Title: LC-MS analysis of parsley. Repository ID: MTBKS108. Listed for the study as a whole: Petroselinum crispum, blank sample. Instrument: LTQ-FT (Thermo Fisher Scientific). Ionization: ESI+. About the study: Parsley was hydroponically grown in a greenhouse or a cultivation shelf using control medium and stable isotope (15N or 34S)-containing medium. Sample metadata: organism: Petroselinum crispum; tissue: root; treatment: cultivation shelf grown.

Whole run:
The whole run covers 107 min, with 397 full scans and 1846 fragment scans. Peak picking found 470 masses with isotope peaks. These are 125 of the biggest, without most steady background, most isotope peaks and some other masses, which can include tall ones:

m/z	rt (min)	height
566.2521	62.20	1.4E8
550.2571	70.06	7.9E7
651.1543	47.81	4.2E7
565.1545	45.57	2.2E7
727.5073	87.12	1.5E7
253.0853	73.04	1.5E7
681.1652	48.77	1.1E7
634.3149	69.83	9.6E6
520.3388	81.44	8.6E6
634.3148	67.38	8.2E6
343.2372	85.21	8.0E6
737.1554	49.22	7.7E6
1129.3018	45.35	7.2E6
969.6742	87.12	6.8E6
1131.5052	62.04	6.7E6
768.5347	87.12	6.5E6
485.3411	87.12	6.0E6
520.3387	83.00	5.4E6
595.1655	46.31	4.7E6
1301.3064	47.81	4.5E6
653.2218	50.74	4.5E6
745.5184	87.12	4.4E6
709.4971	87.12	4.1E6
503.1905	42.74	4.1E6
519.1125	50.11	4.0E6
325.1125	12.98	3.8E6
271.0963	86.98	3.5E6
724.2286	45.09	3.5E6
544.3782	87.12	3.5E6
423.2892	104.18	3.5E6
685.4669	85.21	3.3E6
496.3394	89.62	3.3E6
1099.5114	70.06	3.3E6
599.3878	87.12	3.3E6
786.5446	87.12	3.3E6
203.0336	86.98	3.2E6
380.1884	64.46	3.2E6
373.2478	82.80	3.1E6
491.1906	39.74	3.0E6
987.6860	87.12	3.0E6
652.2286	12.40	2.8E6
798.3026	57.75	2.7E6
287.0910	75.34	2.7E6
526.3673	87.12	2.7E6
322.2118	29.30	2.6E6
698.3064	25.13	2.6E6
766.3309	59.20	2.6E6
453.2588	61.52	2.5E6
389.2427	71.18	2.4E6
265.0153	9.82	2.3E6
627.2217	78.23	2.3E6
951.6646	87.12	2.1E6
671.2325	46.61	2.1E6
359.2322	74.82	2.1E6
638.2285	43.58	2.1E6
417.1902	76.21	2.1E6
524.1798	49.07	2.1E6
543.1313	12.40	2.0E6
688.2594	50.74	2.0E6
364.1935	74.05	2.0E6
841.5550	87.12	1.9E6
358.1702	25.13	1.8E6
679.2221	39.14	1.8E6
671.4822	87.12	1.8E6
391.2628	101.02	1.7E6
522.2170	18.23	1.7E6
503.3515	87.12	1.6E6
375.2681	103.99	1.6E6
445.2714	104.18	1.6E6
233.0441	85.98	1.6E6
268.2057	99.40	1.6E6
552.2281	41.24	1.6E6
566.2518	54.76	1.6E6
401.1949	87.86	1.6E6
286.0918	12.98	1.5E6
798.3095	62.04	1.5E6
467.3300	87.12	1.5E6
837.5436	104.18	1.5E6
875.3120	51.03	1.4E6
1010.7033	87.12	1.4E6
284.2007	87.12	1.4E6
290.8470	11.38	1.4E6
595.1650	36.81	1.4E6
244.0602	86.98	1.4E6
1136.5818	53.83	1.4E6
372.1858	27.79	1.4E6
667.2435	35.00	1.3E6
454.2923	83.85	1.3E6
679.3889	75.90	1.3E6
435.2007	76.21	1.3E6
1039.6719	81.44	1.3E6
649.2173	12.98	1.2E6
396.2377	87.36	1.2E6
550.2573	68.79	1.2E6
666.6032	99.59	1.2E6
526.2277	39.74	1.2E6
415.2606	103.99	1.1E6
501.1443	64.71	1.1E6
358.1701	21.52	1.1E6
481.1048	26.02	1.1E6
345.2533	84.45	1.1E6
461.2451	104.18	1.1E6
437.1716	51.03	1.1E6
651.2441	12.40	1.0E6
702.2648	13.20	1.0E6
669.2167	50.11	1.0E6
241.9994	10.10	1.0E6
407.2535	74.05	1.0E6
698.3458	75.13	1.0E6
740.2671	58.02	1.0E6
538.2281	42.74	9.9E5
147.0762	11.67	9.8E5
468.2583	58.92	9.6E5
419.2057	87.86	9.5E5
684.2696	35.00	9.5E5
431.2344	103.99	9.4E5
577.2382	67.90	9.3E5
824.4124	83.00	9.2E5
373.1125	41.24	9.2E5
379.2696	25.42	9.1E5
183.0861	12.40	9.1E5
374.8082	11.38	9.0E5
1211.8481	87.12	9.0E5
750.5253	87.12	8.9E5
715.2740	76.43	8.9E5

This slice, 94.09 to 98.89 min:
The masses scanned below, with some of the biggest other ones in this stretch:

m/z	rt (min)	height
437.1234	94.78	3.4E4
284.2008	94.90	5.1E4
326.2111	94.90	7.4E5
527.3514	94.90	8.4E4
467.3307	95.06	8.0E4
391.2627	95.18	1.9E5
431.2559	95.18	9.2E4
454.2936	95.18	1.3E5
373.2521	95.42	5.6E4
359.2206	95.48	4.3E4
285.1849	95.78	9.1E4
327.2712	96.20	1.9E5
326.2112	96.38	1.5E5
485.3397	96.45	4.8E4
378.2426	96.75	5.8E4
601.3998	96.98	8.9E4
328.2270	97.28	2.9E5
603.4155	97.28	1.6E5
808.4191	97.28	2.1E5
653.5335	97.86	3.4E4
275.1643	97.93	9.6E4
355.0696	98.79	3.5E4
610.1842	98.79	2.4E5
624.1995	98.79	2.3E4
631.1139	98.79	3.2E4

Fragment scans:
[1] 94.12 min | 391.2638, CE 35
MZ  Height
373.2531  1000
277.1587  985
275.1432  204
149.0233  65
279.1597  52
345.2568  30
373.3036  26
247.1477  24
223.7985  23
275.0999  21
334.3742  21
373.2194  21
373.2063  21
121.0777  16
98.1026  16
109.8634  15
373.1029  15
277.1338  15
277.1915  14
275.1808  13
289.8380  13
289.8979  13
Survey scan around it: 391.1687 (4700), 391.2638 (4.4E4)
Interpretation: Best ion formula, uncertain: C27H35O2+.
Peaks: 275.1432 C20H19O+ (loss of C7H16O) | 277.1587 C20H21O+ (loss of C7H14O) | 373.2531 C27H33O+ (loss of H2O)

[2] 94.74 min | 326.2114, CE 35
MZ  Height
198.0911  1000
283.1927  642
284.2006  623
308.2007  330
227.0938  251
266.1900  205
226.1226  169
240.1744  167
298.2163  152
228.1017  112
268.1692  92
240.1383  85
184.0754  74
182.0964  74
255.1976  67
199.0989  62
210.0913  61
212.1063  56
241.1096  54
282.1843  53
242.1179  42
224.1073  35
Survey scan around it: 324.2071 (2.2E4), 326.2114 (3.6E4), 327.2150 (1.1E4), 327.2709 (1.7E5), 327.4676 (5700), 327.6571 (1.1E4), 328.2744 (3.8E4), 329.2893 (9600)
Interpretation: Likely formula C21H27NO2 ([M+H]+, ion C21H28NO2+).
Peaks: 182.0964 C13H12N+ (loss of C8H16O2) | 184.0754 C12H10NO+ (loss of C9H18O) | 198.0911 C13H12NO+ (loss of C8H16O) | 210.0913 C14H12NO+ (loss of C7H16O) | 212.1063 C14H14NO+ (loss of C7H14O) | 226.1226 C15H16NO+ (loss of C6H12O) | 227.0938 C14H13NO2+• | 228.1017 C14H14NO2+ (loss of C7H14) | 240.1383 C16H18NO+ (loss of C5H10O) | 240.1744 C17H22N+ (loss of C4H6O2) | 242.1179 C15H16NO2+ (loss of C6H12) | 266.1900 C19H24N+ (loss of C2H4O2) | 268.1692 C18H22NO+ (loss of C3H6O) | 282.1843 C19H24NO+ (loss of C2H4O) | 283.1927 C19H25NO+• | 284.2006 C19H26NO+ (loss of C2H2O) | 298.2163 C20H28NO+ (loss of CO) | 308.2007 C21H26NO+ (loss of H2O)

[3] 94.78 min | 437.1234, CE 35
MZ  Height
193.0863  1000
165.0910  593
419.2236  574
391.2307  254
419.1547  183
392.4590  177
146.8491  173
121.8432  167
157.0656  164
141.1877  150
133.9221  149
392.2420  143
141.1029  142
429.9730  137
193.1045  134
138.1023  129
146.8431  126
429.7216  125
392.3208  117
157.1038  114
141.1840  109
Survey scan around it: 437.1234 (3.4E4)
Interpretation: Unknown.

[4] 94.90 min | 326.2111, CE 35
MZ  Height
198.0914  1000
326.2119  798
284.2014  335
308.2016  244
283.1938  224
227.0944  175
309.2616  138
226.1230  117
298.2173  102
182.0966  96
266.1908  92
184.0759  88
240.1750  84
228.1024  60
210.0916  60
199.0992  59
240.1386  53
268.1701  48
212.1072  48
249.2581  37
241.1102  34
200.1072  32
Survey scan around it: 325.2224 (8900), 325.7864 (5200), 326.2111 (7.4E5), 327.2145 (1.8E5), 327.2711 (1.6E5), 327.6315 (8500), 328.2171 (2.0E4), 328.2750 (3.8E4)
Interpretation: Likely formula C21H27NO2 ([M+H]+, ion C21H28NO2+).
Peaks: 182.0966 C13H12N+ (loss of C8H16O2) | 184.0759 C12H10NO+ (loss of C9H18O) | 198.0914 C13H12NO+ (loss of C8H16O) | 210.0916 C14H12NO+ (loss of C7H16O) | 212.1072 C14H14NO+ (loss of C7H14O) | 226.1230 C15H16NO+ (loss of C6H12O) | 227.0944 C14H13NO2+• | 228.1024 C14H14NO2+ (loss of C7H14) | 240.1386 C16H18NO+ (loss of C5H10O) | 240.1750 C17H22N+ (loss of C4H6O2) | 266.1908 C19H24N+ (loss of C2H4O2) | 268.1701 C18H22NO+ (loss of C3H6O) | 283.1938 C19H25NO+• | 284.2014 C19H26NO+ (loss of C2H2O) | 298.2173 C20H28NO+ (loss of CO) | 308.2016 C21H26NO+ (loss of H2O) | 326.2119 precursor

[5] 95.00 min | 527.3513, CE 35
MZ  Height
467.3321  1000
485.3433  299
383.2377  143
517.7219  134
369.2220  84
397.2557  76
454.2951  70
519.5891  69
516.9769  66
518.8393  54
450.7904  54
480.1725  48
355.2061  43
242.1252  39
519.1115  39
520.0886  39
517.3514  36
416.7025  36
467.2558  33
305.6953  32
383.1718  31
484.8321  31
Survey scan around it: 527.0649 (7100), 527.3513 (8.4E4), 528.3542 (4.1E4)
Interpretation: Formula candidates: C36H47O3+ 0.44. Neutral losses: C2H4O2 to 467.3321.

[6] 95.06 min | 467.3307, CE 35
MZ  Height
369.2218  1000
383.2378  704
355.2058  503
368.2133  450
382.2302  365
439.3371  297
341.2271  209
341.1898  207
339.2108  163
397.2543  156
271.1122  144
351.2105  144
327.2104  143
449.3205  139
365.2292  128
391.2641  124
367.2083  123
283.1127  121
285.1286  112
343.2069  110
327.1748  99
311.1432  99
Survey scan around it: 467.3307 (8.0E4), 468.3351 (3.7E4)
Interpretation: Formula candidates: C34H43O+ 0.83. Assuming C34H43O+: fragments: 449.3205 C34H41+, 439.3371 C33H43+, 397.2543 C29H33O+, 383.2378 C28H31O+, 369.2218 C27H29O+, 355.2058 C26H27O+, 351.2105 C27H27+, 343.2069 C25H27O+, 341.2271 C26H29+, 341.1898 C25H25O+, 339.2108 C26H27+, 327.2104 C25H27+, 327.1748 C24H23O+, 311.1432 C23H19O+, 285.1286 C21H17O+, 283.1127 C21H15O+, 271.1122 C20H15O+. Neutral losses: H2O to 449.3205, CO to 439.3371.

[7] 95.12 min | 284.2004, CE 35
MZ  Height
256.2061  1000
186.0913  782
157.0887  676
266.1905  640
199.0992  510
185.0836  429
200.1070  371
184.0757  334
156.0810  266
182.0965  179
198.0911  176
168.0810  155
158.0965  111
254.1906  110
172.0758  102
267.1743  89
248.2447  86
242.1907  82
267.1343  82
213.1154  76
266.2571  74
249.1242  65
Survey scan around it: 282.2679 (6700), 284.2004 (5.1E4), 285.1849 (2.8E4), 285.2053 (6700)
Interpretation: This mass peaks at the same time as that of scan 2, whose fragments include this mass, so it may be a piece formed before the scan. From this scan alone: Level 4: C19H25NO | [M+H]+.
Peaks: 156.0810 C11H10N+ (loss of C8H16O) | 157.0887 C11H11N+• | 158.0965 C11H12N+ (loss of C8H14O) | 168.0810 C12H10N+ (loss of C7H16O) | 172.0758 C11H10NO+ (loss of C8H16) | 182.0965 C13H12N+ (loss of C6H14O) | 184.0757 C12H10NO+ (loss of C7H16) | 185.0836 C12H11NO+• | 186.0913 C12H12NO+ (loss of C7H14) | 198.0911 C13H12NO+ (loss of C6H14) | 199.0992 C13H13NO+• | 200.1070 C13H14NO+ (loss of C6H12) | 242.1907 C17H24N+ (loss of C2H2O) | 254.1906 C18H24N+ (loss of CH2O) | 256.2061 C18H26N+ (loss of CO) | 266.1905 C19H24N+ (loss of H2O) | 267.1743 C19H23O+ (loss of NH3)

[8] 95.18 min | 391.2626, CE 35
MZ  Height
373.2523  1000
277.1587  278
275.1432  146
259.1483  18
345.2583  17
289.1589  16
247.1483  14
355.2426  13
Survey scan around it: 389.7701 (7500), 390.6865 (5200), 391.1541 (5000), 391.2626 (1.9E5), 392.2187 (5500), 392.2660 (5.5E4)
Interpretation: Best ion formula, uncertain: C27H35O2+.
Peaks: 275.1432 C20H19O+ (loss of C7H16O) | 277.1587 C20H21O+ (loss of C7H14O) | 373.2523 C27H33O+ (loss of H2O)

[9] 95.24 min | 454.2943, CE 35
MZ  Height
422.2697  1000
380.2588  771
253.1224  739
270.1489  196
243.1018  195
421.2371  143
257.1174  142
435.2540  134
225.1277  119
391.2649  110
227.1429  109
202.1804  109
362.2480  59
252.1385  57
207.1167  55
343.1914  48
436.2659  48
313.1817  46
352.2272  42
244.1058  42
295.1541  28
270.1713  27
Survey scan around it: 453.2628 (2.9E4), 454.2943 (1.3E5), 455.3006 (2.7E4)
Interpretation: Formula candidates: C28H40NO4+ 0.73. The first would be C28H39NO4 as [M+H]+. Assuming C28H40NO4+: fragment formulas: 422.2697 C27H36NO3+, 391.2649 C27H35O2+, 380.2588 C25H34NO2+, 362.2480 C25H32NO+, 352.2272 C23H30NO2+, 343.1914 C21H27O4+, 270.1489 C17H20NO2+, 257.1174 C16H17O3+, 253.1224 C17H17O2+, 252.1385 C17H18NO+, 243.1018 C15H15O3+, 227.1429 C16H19O+, 225.1277 C16H17O+, 207.1167 C16H15+, 202.1804 C11H24NO2+. Neutral losses: CH4O to 422.2697.

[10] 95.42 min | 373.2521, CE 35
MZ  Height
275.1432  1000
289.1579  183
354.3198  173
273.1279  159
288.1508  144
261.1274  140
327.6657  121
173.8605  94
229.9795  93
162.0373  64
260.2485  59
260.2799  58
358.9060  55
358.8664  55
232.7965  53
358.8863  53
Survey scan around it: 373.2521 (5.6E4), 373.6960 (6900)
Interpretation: Formula candidates: C27H33O+ 0.88; C19H37N2O3S+ 0.10. Assuming C27H33O+: fragments: 289.1579 C21H21O+, 275.1432 C20H19O+, 273.1279 C20H17O+, 261.1274 C19H17O+.

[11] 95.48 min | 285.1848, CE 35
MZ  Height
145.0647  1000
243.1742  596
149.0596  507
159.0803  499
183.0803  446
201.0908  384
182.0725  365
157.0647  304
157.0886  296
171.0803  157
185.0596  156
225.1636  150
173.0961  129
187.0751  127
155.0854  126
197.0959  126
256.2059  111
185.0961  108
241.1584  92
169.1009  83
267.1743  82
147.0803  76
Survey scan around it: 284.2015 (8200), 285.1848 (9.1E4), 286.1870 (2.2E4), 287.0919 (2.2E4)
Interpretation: Ion formula C19H25O2+; adduct and structure open.
Peaks: 145.0647 C10H9O+ (loss of C9H16O) | 147.0803 C10H11O+ (loss of C9H14O) | 149.0596 C9H9O2+ (loss of C10H16) | 155.0854 C12H11+ (loss of C7H14O2) | 157.0647 C11H9O+ (loss of C8H16O) | 159.0803 C11H11O+ (loss of C8H14O) | 169.1009 C13H13+ (loss of C6H12O2) | 171.0803 C12H11O+ (loss of C7H14O) | 173.0961 C12H13O+ (loss of C7H12O) | 182.0725 C13H10O+• | 183.0803 C13H11O+ (loss of C6H14O) | 185.0596 C12H9O2+ (loss of C7H16) | 185.0961 C13H13O+ (loss of C6H12O) | 187.0751 C12H11O2+ (loss of C7H14) | 197.0959 C14H13O+ (loss of C5H12O) | 201.0908 C13H13O2+ (loss of C6H12) | 225.1636 C17H21+ (loss of C2H4O2) | 241.1584 C17H21O+ (loss of C2H4O) | 243.1742 C17H23O+ (loss of C2H2O) | 267.1743 C19H23O+ (loss of H2O)

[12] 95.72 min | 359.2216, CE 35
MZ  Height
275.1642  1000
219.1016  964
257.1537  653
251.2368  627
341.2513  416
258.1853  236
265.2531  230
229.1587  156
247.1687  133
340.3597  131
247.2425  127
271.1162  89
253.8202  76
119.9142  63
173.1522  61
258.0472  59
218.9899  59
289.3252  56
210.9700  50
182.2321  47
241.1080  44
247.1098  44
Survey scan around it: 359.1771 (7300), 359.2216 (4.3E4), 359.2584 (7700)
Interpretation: Ion formula C22H31O4+; adduct and structure open.
Chance of each structure for C22H30O4 [M+H]+: C=C(C)C1CC23C(=O)C(C(=O)C(C)CC)=C(O)C(C)(CC2C1(C)C)C3=O (0.09) | Cannabidiolic acid, C=C(C)C1CCC(C)=CC1c1c(O)cc(CCCCC)c(C(=O)O)c1O (0.04) | none of these (0.87)
Peaks: 219.1016 C13H15O3+ (loss of C9H16O) | 229.1587 C16H21O+ (loss of C6H10O3) | 247.1687 C16H23O2+ (loss of C6H8O2) | 257.1537 C17H21O2+ (loss of C5H10O2) | 275.1642 C17H23O3+ (loss of C5H8O)

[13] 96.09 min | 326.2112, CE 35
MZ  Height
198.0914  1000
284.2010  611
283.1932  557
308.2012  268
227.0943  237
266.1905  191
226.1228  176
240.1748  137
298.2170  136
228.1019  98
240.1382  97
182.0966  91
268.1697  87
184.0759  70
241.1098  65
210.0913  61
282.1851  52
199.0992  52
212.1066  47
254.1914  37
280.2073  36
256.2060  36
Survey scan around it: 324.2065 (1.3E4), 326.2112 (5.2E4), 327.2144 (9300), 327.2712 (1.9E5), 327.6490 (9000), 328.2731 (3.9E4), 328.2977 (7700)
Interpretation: Likely formula C21H27NO2 ([M+H]+, ion C21H28NO2+).
Peaks: 182.0966 C13H12N+ (loss of C8H16O2) | 184.0759 C12H10NO+ (loss of C9H18O) | 198.0914 C13H12NO+ (loss of C8H16O) | 210.0913 C14H12NO+ (loss of C7H16O) | 212.1066 C14H14NO+ (loss of C7H14O) | 226.1228 C15H16NO+ (loss of C6H12O) | 227.0943 C14H13NO2+• | 228.1019 C14H14NO2+ (loss of C7H14) | 240.1382 C16H18NO+ (loss of C5H10O) | 240.1748 C17H22N+ (loss of C4H6O2) | 266.1905 C19H24N+ (loss of C2H4O2) | 268.1697 C18H22NO+ (loss of C3H6O) | 282.1851 C19H24NO+ (loss of C2H4O) | 283.1932 C19H25NO+• | 284.2010 C19H26NO+ (loss of C2H2O) | 298.2170 C20H28NO+ (loss of CO) | 308.2012 C21H26NO+ (loss of H2O)

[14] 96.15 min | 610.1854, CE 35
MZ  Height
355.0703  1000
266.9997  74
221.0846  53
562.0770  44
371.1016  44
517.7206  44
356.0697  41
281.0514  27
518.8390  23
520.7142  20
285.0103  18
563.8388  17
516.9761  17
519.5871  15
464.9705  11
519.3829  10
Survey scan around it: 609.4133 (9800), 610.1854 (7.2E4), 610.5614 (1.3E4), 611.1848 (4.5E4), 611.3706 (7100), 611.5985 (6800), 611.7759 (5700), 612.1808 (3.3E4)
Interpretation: Reads as siloxane background ion.

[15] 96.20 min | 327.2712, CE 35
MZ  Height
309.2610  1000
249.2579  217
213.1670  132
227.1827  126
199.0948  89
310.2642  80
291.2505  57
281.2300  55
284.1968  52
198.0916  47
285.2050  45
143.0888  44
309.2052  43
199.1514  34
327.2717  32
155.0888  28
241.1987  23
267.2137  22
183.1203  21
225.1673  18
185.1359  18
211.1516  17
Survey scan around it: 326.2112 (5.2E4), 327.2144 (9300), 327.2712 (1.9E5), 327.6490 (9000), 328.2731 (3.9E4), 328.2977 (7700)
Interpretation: Formula candidates: C20H39OS+ 0.12. Neutral losses: H2O to 309.2610.

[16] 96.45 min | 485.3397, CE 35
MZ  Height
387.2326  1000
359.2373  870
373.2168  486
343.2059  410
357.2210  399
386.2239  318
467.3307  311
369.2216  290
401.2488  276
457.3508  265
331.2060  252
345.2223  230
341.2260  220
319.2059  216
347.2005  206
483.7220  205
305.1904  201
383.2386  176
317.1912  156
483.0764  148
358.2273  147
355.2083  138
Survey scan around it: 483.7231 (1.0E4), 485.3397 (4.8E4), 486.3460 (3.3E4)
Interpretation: Formula candidates: C34H45O2+ 0.54. Assuming C34H45O2+: assigned product ions: 467.3307 C34H43O+, 401.2488 C28H33O2+, 387.2326 C27H31O2+, 383.2386 C28H31O+, 373.2168 C26H29O2+, 369.2216 C27H29O+, 359.2373 C26H31O+, 357.2210 C26H29O+, 347.2005 C24H27O2+, 345.2223 C25H29O+, 343.2059 C25H27O+, 341.2260 C26H29+, 331.2060 C24H27O+, 319.2059 C23H27O+, 317.1912 C23H25O+, 305.1904 C22H25O+. Neutral losses: H2O to 467.3307.

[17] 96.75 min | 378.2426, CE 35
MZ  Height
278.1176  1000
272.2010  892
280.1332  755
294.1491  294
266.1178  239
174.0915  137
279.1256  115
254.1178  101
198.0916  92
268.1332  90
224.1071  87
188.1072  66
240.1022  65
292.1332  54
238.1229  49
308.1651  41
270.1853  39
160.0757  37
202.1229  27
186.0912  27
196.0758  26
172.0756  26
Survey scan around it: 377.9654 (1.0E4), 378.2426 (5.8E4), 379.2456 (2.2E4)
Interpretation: Best ion formula, uncertain: C25H32NO2+.
Chance of each structure for C25H31NO2 [M+H]+: COC(=O)c1ccc(C2(c3cc4c(cc3C)C(C)(C)CCC4(C)C)CC2)nc1 (0.19) | none of these (0.81)
Peaks: 174.0915 C11H12NO+ | 188.1072 C12H14NO+ (loss of C13H18O) | 198.0916 C13H12NO+ (loss of C12H20O) | 224.1071 C15H14NO+ (loss of C10H18O) | 238.1229 C16H16NO+ (loss of C9H16O) | 240.1022 C15H14NO2+ (loss of C10H18) | 254.1178 C16H16NO2+ (loss of C9H16) | 266.1178 C17H16NO2+ (loss of C8H16) | 268.1332 C17H18NO2+ (loss of C8H14) | 272.2010 C18H26NO+ (loss of C7H6O) | 278.1176 C18H16NO2+ (loss of C7H16) | 279.1256 C18H17NO2+• | 280.1332 C18H18NO2+ (loss of C7H14) | 292.1332 C19H18NO2+ (loss of C6H14) | 294.1491 C19H20NO2+ (loss of C6H12) | 308.1651 C20H22NO2+ (loss of C5H10)

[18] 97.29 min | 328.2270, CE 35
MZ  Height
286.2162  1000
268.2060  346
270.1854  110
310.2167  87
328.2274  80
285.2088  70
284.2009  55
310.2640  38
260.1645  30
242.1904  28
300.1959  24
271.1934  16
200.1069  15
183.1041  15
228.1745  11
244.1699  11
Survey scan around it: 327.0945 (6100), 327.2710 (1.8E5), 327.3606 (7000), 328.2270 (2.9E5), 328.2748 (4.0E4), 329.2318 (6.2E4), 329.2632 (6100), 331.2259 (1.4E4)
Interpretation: Ion formula C21H30NO2+; adduct and structure open.
Peaks: 268.2060 C19H26N+ (loss of C2H4O2) | 270.1854 C18H24NO+ (loss of C3H6O) | 284.2009 C19H26NO+ (loss of C2H4O) | 286.2162 C19H28NO+ (loss of C2H2O) | 310.2167 C21H28NO+ (loss of H2O) | 328.2274 precursor

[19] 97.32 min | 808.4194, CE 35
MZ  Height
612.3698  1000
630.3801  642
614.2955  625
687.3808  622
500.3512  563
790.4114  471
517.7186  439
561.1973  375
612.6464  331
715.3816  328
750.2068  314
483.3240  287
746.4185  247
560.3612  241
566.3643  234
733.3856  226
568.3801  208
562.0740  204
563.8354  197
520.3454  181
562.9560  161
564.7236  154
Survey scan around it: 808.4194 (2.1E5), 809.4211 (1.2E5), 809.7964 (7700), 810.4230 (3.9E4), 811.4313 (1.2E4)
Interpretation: Neutral losses: H2O to 790.4114, C2H5NO2 to 733.3856.

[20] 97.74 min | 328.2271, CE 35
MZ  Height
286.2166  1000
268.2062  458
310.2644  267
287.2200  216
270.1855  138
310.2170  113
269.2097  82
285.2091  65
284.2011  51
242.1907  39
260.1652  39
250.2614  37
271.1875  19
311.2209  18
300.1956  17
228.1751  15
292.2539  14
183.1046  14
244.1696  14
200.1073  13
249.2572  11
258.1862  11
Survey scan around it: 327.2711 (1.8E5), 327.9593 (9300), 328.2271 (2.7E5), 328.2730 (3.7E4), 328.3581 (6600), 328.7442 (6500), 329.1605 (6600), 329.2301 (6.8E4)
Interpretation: Ion formula C21H30NO2+; adduct and structure open.
Peaks: 268.2062 C19H26N+ (loss of C2H4O2) | 270.1855 C18H24NO+ (loss of C3H6O) | 284.2011 C19H26NO+ (loss of C2H4O) | 286.2166 C19H28NO+ (loss of C2H2O) | 310.2170 C21H28NO+ (loss of H2O)

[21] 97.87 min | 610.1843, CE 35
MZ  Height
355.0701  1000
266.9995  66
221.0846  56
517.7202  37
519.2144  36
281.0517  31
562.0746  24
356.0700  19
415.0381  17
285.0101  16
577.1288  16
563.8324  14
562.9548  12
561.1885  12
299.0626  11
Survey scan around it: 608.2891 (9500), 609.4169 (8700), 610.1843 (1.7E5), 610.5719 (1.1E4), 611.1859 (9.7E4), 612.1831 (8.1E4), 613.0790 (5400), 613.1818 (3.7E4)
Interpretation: Reads as siloxane background ion.

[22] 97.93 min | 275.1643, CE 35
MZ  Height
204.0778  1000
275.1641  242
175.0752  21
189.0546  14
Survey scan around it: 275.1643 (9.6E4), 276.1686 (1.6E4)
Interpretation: Ion formula C17H23O3+; adduct and structure open.
Chance of each structure for C17H22O3 [M+H]+: 3-hexyl-7-methoxy-4-methyl-2H-chromen-2-one, CCCCCCc1c(C)c2ccc(OC)cc2oc1=O (0.09) | COc1cc2c(cc1C(C)=O)C(C(C)C)=CC(C)(C)O2 (0.08) | 3-hexyl-5-hydroxy-4,7-dimethylchromen-2-one, CCCCCCc1c(C)c2c(O)cc(C)cc2oc1=O (0.08) | COc1cc2c(c3c1CCC(C)(C)O3)C=CC(C)(C)O2 (0.08) | COc1c2c(cc3c1OC(C)(C)CC3)C=CC(C)(C)O2 (0.05) | none of these (0.62)
Peaks: 204.0778 C12H12O3+• | 275.1641 precursor

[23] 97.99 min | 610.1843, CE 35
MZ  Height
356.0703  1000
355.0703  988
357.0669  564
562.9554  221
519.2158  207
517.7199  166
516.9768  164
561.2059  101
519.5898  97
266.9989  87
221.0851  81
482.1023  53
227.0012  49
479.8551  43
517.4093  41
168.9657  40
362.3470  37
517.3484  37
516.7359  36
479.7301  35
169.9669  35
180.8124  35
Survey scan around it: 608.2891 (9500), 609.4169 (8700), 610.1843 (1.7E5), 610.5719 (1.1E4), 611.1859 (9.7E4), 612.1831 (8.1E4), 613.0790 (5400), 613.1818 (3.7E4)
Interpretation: Reads as siloxane background ion. This scan alone may not settle the call.

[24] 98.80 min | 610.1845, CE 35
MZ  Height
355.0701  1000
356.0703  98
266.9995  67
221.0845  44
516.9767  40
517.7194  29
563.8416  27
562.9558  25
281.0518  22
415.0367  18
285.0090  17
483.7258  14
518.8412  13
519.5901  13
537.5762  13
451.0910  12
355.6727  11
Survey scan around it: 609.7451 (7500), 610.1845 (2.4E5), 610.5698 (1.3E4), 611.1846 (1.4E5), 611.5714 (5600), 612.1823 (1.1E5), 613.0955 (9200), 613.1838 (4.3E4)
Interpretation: Reads as siloxane background ion.

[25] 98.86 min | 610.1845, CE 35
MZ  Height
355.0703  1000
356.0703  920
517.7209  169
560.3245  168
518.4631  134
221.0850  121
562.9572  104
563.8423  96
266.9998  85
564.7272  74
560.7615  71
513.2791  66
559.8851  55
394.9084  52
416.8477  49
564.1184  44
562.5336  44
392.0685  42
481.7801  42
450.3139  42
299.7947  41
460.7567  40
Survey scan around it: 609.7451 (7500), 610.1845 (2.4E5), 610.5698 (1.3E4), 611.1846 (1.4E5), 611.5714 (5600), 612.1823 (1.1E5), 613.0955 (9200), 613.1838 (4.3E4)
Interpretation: Reads as siloxane background ion. This scan alone may not settle the call.

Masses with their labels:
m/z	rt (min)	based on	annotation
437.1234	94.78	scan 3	unlabelled
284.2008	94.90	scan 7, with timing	C19H26NO+, probably an in-source fragment of the molecule that gives 326.2111 (C21H27NO2)
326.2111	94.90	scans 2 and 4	probably C21H27NO2 [M+H]+
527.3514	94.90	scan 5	unlabelled
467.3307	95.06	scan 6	unlabelled
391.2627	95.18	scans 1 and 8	tentatively C27H35O2+
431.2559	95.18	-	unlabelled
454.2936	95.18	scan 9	unlabelled
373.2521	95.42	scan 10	unlabelled
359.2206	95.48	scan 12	C22H31O4+
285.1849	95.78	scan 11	C19H25O2+
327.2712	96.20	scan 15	unlabelled
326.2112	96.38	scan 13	probably C21H27NO2 [M+H]+
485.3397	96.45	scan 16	unlabelled
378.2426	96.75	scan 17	tentatively C25H32NO2+
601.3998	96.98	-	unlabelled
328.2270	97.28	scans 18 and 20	C21H30NO2+
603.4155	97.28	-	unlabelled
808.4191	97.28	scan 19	unlabelled
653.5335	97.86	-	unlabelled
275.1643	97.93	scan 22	C17H23O3+
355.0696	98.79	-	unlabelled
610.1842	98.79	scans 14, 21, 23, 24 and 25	probably a siloxane background ion
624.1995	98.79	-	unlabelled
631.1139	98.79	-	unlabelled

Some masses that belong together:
- At 94.90 min, 2 masses probably come from one molecule, C21H27NO2: 326.2111 [M+H]+ and 284.2008 fragment.